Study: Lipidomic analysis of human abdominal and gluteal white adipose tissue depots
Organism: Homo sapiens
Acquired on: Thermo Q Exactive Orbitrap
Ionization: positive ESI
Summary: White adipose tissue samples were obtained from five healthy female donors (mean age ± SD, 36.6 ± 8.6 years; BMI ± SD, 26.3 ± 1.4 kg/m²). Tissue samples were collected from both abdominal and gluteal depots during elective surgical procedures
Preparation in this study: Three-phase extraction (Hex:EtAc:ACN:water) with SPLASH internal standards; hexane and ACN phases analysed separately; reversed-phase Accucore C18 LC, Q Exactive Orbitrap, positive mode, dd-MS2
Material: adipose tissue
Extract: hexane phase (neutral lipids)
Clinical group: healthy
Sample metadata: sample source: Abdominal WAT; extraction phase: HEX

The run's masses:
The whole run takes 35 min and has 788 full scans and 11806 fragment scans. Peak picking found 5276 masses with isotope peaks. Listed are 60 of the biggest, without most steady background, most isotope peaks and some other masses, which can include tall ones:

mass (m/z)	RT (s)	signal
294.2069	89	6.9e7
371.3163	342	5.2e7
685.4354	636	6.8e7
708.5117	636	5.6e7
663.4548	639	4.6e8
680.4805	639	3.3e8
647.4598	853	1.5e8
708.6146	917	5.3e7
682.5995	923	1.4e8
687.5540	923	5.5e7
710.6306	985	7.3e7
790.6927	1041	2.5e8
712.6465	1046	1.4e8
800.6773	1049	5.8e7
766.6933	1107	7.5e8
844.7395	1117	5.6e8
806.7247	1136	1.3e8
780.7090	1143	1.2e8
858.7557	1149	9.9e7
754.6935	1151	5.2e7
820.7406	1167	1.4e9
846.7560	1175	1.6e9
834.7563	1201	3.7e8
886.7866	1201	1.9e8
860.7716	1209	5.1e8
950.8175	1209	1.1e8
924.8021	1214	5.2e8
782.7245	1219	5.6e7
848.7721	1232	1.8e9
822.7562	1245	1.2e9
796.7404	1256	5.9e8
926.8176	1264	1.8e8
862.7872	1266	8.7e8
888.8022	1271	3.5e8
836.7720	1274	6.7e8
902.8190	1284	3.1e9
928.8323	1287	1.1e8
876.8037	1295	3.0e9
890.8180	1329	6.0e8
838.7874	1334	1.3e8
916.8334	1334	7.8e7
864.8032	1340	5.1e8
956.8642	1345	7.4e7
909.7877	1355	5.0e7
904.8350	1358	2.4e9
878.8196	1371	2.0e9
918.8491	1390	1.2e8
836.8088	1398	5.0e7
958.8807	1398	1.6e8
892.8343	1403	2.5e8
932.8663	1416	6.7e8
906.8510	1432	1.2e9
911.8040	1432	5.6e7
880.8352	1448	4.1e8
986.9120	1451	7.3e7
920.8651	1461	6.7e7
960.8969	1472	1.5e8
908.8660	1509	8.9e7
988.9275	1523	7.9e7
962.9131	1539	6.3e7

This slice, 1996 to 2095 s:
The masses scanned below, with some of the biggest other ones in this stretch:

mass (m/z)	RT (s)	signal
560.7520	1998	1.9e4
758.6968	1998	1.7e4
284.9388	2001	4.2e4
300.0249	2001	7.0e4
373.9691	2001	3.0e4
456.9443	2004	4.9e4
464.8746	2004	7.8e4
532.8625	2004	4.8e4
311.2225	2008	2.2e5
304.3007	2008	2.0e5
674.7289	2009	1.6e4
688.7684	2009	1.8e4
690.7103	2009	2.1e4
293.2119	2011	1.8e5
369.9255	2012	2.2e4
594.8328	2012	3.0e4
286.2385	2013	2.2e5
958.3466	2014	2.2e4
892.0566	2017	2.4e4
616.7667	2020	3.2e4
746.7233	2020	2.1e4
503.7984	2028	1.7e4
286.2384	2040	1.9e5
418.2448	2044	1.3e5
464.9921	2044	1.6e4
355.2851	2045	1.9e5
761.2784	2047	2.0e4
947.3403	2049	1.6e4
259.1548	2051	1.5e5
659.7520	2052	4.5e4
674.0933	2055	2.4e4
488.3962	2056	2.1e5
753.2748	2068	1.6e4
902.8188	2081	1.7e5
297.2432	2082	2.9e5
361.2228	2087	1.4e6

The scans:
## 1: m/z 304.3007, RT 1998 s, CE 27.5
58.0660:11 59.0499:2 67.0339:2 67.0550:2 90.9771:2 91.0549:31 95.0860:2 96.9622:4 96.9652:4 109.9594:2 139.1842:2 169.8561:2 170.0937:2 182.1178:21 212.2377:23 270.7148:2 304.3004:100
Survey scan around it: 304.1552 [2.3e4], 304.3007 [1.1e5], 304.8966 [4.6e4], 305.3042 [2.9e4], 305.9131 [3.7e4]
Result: Benzododecinium, CCCCCCCCCCCC[N+](C)(C)Cc1ccccc1 or a close isomer (C21H38N, [M]+). Class: Benzene and substituted derivatives.
Peaks:
- 58.0660: C3H8N+
- 67.0550: C5H7+
- 91.0549: C7H7+
- 95.0860: C7H11+
- 212.2377: C14H30N+ (loss of C7H8)
- 304.3004: C21H38N+ precursor

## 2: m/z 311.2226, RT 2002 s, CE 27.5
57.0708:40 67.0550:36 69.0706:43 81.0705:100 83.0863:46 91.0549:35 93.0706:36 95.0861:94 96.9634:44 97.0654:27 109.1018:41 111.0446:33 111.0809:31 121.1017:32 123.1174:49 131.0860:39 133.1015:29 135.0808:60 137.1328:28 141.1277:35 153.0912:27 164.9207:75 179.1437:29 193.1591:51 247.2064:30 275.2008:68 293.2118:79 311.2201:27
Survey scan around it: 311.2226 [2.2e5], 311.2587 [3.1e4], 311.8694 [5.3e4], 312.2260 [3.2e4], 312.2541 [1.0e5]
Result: Composition C18H31O4+; not identified further.
Peaks:
- 57.0708: C4H9+
- 67.0550: C5H7+
- 69.0706: C5H9+
- 81.0705: C6H9+
- 83.0863: C6H11+
- 91.0549: C7H7+
- 93.0706: C7H9+
- 95.0861: C7H11+
- 97.0654: C6H9O+
- 109.1018: C8H13+
- 111.0446: C6H7O2+
- 111.0809: C7H11O+
- 131.0860: C10H11+
- 133.1015: C10H13+ (loss of C8H18O4)
- 135.0808: C9H11O+ (loss of C9H20O3)
- 137.1328: C10H17+ (loss of C8H14O4)
- 141.1277: C9H17O+ (loss of C9H14O3)
- 153.0912: C9H13O2+ (loss of C9H18O2)
- 179.1437: C12H19O+ (loss of C6H12O3)
- 193.1591: C13H21O+ (loss of C5H10O3)
- 247.2064: C17H27O+ (loss of CH2O2 + H2O)
- 293.2118: C18H29O3+ (loss of H2O)
- 311.2201: C18H31O4+ precursor

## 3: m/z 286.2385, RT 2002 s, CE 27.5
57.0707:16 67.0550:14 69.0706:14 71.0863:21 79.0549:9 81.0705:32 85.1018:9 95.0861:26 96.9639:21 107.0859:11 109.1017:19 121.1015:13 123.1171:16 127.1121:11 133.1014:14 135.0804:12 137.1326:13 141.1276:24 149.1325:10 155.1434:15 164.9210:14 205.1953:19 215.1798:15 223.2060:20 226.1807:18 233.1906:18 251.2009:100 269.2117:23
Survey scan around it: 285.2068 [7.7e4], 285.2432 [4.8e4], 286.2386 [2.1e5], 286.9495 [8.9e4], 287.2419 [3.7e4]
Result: Ion C16H32NO3+, likely [M+NH4]+ of C16H28O3; structure open.
Peaks:
- 57.0707: C4H9+
- 67.0550: C5H7+
- 69.0706: C5H9+
- 71.0863: C5H11+
- 79.0549: C6H7+
- 81.0705: C6H9+
- 85.1018: C6H13+
- 95.0861: C7H11+ (loss of C9H21NO3)
- 107.0859: C8H11+
- 109.1017: C8H13+ (loss of C8H19NO3)
- 127.1121: C8H15O+ (loss of C8H17NO2)
- 133.1014: C10H13+
- 135.0804: C9H11O+
- 137.1326: C10H17+ (loss of C6H15NO3)
- 141.1276: C9H17O+ (loss of C7H15NO2)
- 149.1325: C11H17+
- 155.1434: C10H19O+ (loss of C6H13NO2)
- 205.1953: C15H25+
- 215.1798: C16H23+
- 223.2060: C15H27O+ (loss of CH5NO2)
- 226.1807: C13H24NO2+ (loss of C3H8O)
- 233.1906: C16H25O+ (loss of 2 H2O + NH3)
- 251.2009: C16H27O2+ (loss of H2O + NH3)
- 269.2117: C16H29O3+ (loss of NH3)

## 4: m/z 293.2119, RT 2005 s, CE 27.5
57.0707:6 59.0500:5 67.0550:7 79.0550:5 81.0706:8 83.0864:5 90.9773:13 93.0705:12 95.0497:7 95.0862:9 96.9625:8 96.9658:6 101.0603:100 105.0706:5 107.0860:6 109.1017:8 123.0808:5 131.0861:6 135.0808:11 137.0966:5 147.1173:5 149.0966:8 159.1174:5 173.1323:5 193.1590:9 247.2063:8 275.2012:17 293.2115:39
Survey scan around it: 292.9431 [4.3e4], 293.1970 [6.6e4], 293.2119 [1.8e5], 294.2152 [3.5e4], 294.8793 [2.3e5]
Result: Composition C18H29O3+; not identified further.
Peaks:
- 57.0707: C4H9+
- 59.0500: C3H7O+
- 67.0550: C5H7+
- 79.0550: C6H7+
- 81.0706: C6H9+
- 83.0864: C6H11+
- 93.0705: C7H9+
- 95.0497: C6H7O+ (loss of C12H22O2)
- 95.0862: C7H11+ (loss of C11H18O3)
- 101.0603: C5H9O2+ (loss of C13H20O)
- 105.0706: C8H9+ (loss of C10H20O3)
- 107.0860: C8H11+ (loss of C10H18O3)
- 109.1017: C8H13+ (loss of C10H16O3)
- 123.0808: C8H11O+ (loss of C10H18O2)
- 131.0861: C10H11+ (loss of C8H18O3)
- 135.0808: C9H11O+ (loss of C9H18O2)
- 137.0966: C9H13O+ (loss of C9H16O2)
- 147.1173: C11H15+ (loss of C7H14O3)
- 149.0966: C10H13O+ (loss of C8H16O2)
- 159.1174: C12H15+ (loss of C6H14O3)
- 193.1590: C13H21O+ (loss of C5H8O2)
- 247.2063: C17H27O+ (loss of CH2O2)
- 275.2012: C18H27O2+ (loss of H2O)
- 293.2115: C18H29O3+ precursor

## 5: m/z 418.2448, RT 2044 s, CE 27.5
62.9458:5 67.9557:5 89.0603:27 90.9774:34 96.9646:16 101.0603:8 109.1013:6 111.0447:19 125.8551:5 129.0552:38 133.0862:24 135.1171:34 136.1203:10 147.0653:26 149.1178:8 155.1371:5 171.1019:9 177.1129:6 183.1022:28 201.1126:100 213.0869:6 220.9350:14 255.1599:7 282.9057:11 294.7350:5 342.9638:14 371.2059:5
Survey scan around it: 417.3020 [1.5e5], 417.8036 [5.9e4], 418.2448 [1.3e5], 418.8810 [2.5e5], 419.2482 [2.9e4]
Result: Composition C20H36NO8+; not identified further.
Peaks:
- 89.0603: C4H9O2+
- 101.0603: C5H9O2+
- 109.1013: C8H13+
- 111.0447: C6H7O2+
- 129.0552: C6H9O3+
- 133.0862: C6H13O3+
- 147.0653: C6H11O4+
- 149.1178: C7H17O3+
- 171.1019: C9H15O3+
- 177.1129: C8H17O4+
- 183.1022: C10H15O3+
- 201.1126: C10H17O4+
- 255.1599: C14H23O4+ (loss of C6H13NO4)

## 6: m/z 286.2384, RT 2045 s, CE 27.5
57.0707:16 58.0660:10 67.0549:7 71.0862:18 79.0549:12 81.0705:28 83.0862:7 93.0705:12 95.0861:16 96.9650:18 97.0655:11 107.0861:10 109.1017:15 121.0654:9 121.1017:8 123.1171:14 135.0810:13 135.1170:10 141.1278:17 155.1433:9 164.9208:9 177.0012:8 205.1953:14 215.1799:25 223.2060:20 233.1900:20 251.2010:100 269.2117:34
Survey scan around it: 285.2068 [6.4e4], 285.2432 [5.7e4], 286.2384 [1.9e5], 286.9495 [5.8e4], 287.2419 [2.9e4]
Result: Ion C16H32NO3+, likely [M+NH4]+ of C16H28O3; structure open.
Peaks:
- 57.0707: C4H9+
- 67.0549: C5H7+
- 71.0862: C5H11+
- 79.0549: C6H7+
- 81.0705: C6H9+
- 83.0862: C6H11+
- 93.0705: C7H9+
- 95.0861: C7H11+ (loss of C9H21NO3)
- 97.0655: C6H9O+ (loss of C10H23NO2)
- 107.0861: C8H11+
- 109.1017: C8H13+ (loss of C8H19NO3)
- 121.0654: C8H9O+
- 135.0810: C9H11O+
- 141.1278: C9H17O+ (loss of C7H15NO2)
- 155.1433: C10H19O+ (loss of C6H13NO2)
- 205.1953: C15H25+
- 215.1799: C16H23+
- 223.2060: C15H27O+ (loss of CH5NO2)
- 251.2010: C16H27O2+ (loss of H2O + NH3)
- 269.2117: C16H29O3+ (loss of NH3)

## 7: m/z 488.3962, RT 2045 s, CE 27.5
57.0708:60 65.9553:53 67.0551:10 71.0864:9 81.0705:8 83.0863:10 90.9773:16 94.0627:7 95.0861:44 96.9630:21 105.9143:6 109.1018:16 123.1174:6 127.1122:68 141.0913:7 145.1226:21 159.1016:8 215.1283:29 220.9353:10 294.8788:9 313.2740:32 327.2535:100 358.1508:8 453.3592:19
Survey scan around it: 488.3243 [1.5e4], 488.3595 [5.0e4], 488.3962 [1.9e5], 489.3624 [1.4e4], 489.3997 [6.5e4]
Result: Ion formula probably C27H54NO6+.
Peaks:
- 57.0708: C4H9+
- 67.0551: C5H7+
- 71.0864: C5H11+
- 81.0705: C6H9+
- 83.0863: C6H11+
- 95.0861: C7H11+
- 109.1018: C8H13+
- 127.1122: C8H15O+
- 141.0913: C8H13O2+
- 145.1226: C8H17O2+
- 159.1016: C8H15O3+
- 215.1283: C11H19O4+
- 327.2535: C19H35O4+ (loss of C8H19NO2)
- 453.3592: C27H49O5+ (loss of H2O + NH3)

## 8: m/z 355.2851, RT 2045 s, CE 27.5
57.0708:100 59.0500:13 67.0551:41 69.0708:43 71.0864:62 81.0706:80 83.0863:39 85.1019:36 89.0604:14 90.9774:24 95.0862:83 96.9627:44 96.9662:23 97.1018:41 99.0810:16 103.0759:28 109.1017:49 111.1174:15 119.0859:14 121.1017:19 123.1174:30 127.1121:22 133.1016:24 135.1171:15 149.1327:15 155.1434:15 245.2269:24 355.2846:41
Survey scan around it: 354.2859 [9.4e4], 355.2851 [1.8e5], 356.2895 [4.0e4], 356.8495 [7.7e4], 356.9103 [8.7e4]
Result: Composition C21H39O4+; not identified further. Possibly formed in the source.
Peaks:
- 57.0708: C4H9+
- 59.0500: C3H7O+
- 67.0551: C5H7+
- 69.0708: C5H9+
- 71.0864: C5H11+
- 81.0706: C6H9+
- 83.0863: C6H11+
- 85.1019: C6H13+
- 95.0862: C7H11+
- 97.1018: C7H13+
- 99.0810: C6H11O+
- 103.0759: C5H11O2+
- 109.1017: C8H13+
- 111.1174: C8H15+
- 119.0859: C9H11+
- 127.1121: C8H15O+
- 133.1016: C10H13+
- 149.1327: C11H17+
- 155.1434: C10H19O+
- 245.2269: C18H29+
- 355.2846: C21H39O4+ precursor

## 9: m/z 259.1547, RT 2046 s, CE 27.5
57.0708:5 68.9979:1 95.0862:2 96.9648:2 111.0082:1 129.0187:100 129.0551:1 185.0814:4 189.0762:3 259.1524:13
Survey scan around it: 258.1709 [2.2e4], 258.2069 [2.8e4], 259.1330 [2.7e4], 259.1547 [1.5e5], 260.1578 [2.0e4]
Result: Ion C13H23O5+, likely [M+H]+ of C13H22O5; structure open. Class: Keto acids and derivatives.
Ranked candidates for C13H22O5 [M+H]+:
- bis(2-methylpropyl) 3-oxopentanedioate, CC(C)COC(=O)CC(=O)CC(=O)OCC(C)C (7%)
- dibutyl 3-oxopentanedioate, CCCCOC(=O)CC(=O)CC(=O)OCCCC (7%)
- dibutyl 2-acetylpropanedioate, CCCCOC(=O)C(C(C)=O)C(=O)OCCCC (6%)
- bis(2-methylpropyl) 2-acetylpropanedioate, CC(=O)C(C(=O)OCC(C)C)C(=O)OCC(C)C (5%)
- other (75%)
Peaks:
- 57.0708: C4H9+
- 129.0187: C5H5O4+ (loss of C8H18O)
- 185.0814: C9H13O4+ (loss of C4H10O)
- 259.1524: C13H23O5+ precursor

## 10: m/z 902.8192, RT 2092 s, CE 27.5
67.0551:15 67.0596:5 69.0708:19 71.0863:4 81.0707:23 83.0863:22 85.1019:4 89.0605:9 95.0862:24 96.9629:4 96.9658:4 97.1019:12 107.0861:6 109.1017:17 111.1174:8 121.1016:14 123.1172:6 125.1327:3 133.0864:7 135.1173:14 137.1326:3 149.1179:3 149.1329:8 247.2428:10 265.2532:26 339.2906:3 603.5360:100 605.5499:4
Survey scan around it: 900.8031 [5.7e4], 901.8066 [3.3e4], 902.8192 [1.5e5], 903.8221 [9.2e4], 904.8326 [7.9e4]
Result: Lipid: TG 54:3 (C57H104O6, [M+NH4]+).
Peaks:
- 67.0551: C5H7+
- 69.0708: C5H9+
- 71.0863: C5H11+
- 81.0707: C6H9+
- 83.0863: C6H11+
- 85.1019: C6H13+
- 95.0862: C7H11+
- 97.1019: C7H13+
- 107.0861: C8H11+
- 109.1017: C8H13+
- 111.1174: C8H15+
- 149.1329: C11H17+
- 247.2428: C18H31+
- 265.2532: C18H33O+
- 603.5360: C39H71O4+

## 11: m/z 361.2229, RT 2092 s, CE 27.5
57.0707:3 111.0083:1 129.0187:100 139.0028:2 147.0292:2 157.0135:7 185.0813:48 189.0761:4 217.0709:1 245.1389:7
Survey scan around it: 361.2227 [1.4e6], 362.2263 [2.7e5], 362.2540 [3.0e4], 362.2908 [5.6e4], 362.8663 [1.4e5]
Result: [M+H]+, C18H32O7, CCCCOC(=O)CC(O)(CC(=O)OCCCC)C(=O)OCCCC, Tributyl citrate [level 2] Isomers are not excluded.
Peaks:
- 57.0707: C4H9+ (piece *CCCC)
- 111.0083: C5H3O3+
- 129.0187: C5H5O4+
- 157.0135: C6H5O5+
- 185.0813: C9H13O4+ (loss of C9H20O3)

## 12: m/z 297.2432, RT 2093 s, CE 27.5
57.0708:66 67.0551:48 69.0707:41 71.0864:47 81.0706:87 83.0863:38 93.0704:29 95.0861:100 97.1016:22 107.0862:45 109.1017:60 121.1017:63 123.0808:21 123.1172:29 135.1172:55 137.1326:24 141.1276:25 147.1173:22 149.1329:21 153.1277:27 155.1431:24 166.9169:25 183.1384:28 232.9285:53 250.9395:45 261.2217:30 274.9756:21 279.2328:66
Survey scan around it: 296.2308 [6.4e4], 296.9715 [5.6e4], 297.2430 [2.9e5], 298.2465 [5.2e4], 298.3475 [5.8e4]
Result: Composition C18H33O3+; not identified further.
Peaks:
- 57.0708: C4H9+
- 67.0551: C5H7+
- 69.0707: C5H9+
- 71.0864: C5H11+
- 81.0706: C6H9+
- 83.0863: C6H11+
- 93.0704: C7H9+
- 95.0861: C7H11+
- 97.1016: C7H13+
- 107.0862: C8H11+ (loss of C10H22O3)
- 109.1017: C8H13+ (loss of C10H20O3)
- 123.0808: C8H11O+ (loss of C10H22O2)
- 137.1326: C10H17+ (loss of C8H16O3)
- 141.1276: C9H17O+ (loss of C9H16O2)
- 147.1173: C11H15+
- 149.1329: C11H17+ (loss of C7H16O3)
- 153.1277: C10H17O+ (loss of C8H16O2)
- 155.1431: C10H19O+ (loss of C8H14O2)
- 183.1384: C11H19O2+ (loss of C7H14O)
- 261.2217: C18H29O+ (loss of 2 H2O)
- 279.2328: C18H31O2+ (loss of H2O)

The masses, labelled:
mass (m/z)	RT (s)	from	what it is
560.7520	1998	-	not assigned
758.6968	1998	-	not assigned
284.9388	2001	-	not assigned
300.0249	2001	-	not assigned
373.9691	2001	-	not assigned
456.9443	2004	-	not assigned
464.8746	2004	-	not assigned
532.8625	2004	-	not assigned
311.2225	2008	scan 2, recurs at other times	C18H31O4+ (perhaps background, or a peak's tail)
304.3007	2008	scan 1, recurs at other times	Benzododecinium or an isomer, C21H38N [M]+, usually a lab contaminant (perhaps background, or a peak's tail)
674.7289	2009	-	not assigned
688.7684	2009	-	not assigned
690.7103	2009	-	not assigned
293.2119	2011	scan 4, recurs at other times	C18H29O3+ (perhaps background, or a peak's tail)
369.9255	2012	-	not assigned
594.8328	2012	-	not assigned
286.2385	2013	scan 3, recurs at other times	probably C16H28O3 [M+NH4]+ (perhaps background, or a peak's tail)
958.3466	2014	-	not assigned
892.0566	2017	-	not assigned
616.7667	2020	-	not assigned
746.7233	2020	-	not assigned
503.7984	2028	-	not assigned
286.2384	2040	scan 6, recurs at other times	probably C16H28O3 [M+NH4]+ (perhaps background, or a peak's tail)
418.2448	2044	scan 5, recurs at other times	C20H36NO8+ (perhaps background, or a peak's tail)
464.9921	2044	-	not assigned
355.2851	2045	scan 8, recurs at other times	C21H39O4+ (perhaps background, or a peak's tail)
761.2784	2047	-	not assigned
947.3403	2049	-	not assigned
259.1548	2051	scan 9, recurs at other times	probably C13H22O5 [M+H]+ (perhaps background, or a peak's tail)
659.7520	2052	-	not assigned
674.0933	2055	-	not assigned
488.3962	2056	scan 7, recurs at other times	tentatively C27H54NO6+ (perhaps background, or a peak's tail)
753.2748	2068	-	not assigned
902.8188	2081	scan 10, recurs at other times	TG 54:3, C57H104O6 [M+NH4]+ (perhaps background, or a peak's tail)
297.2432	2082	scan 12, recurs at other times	C18H33O3+ (perhaps background, or a peak's tail)
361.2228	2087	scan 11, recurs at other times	putatively Tributyl citrate, C18H32O7 [M+H]+, usually a lab contaminant (perhaps background, or a peak's tail)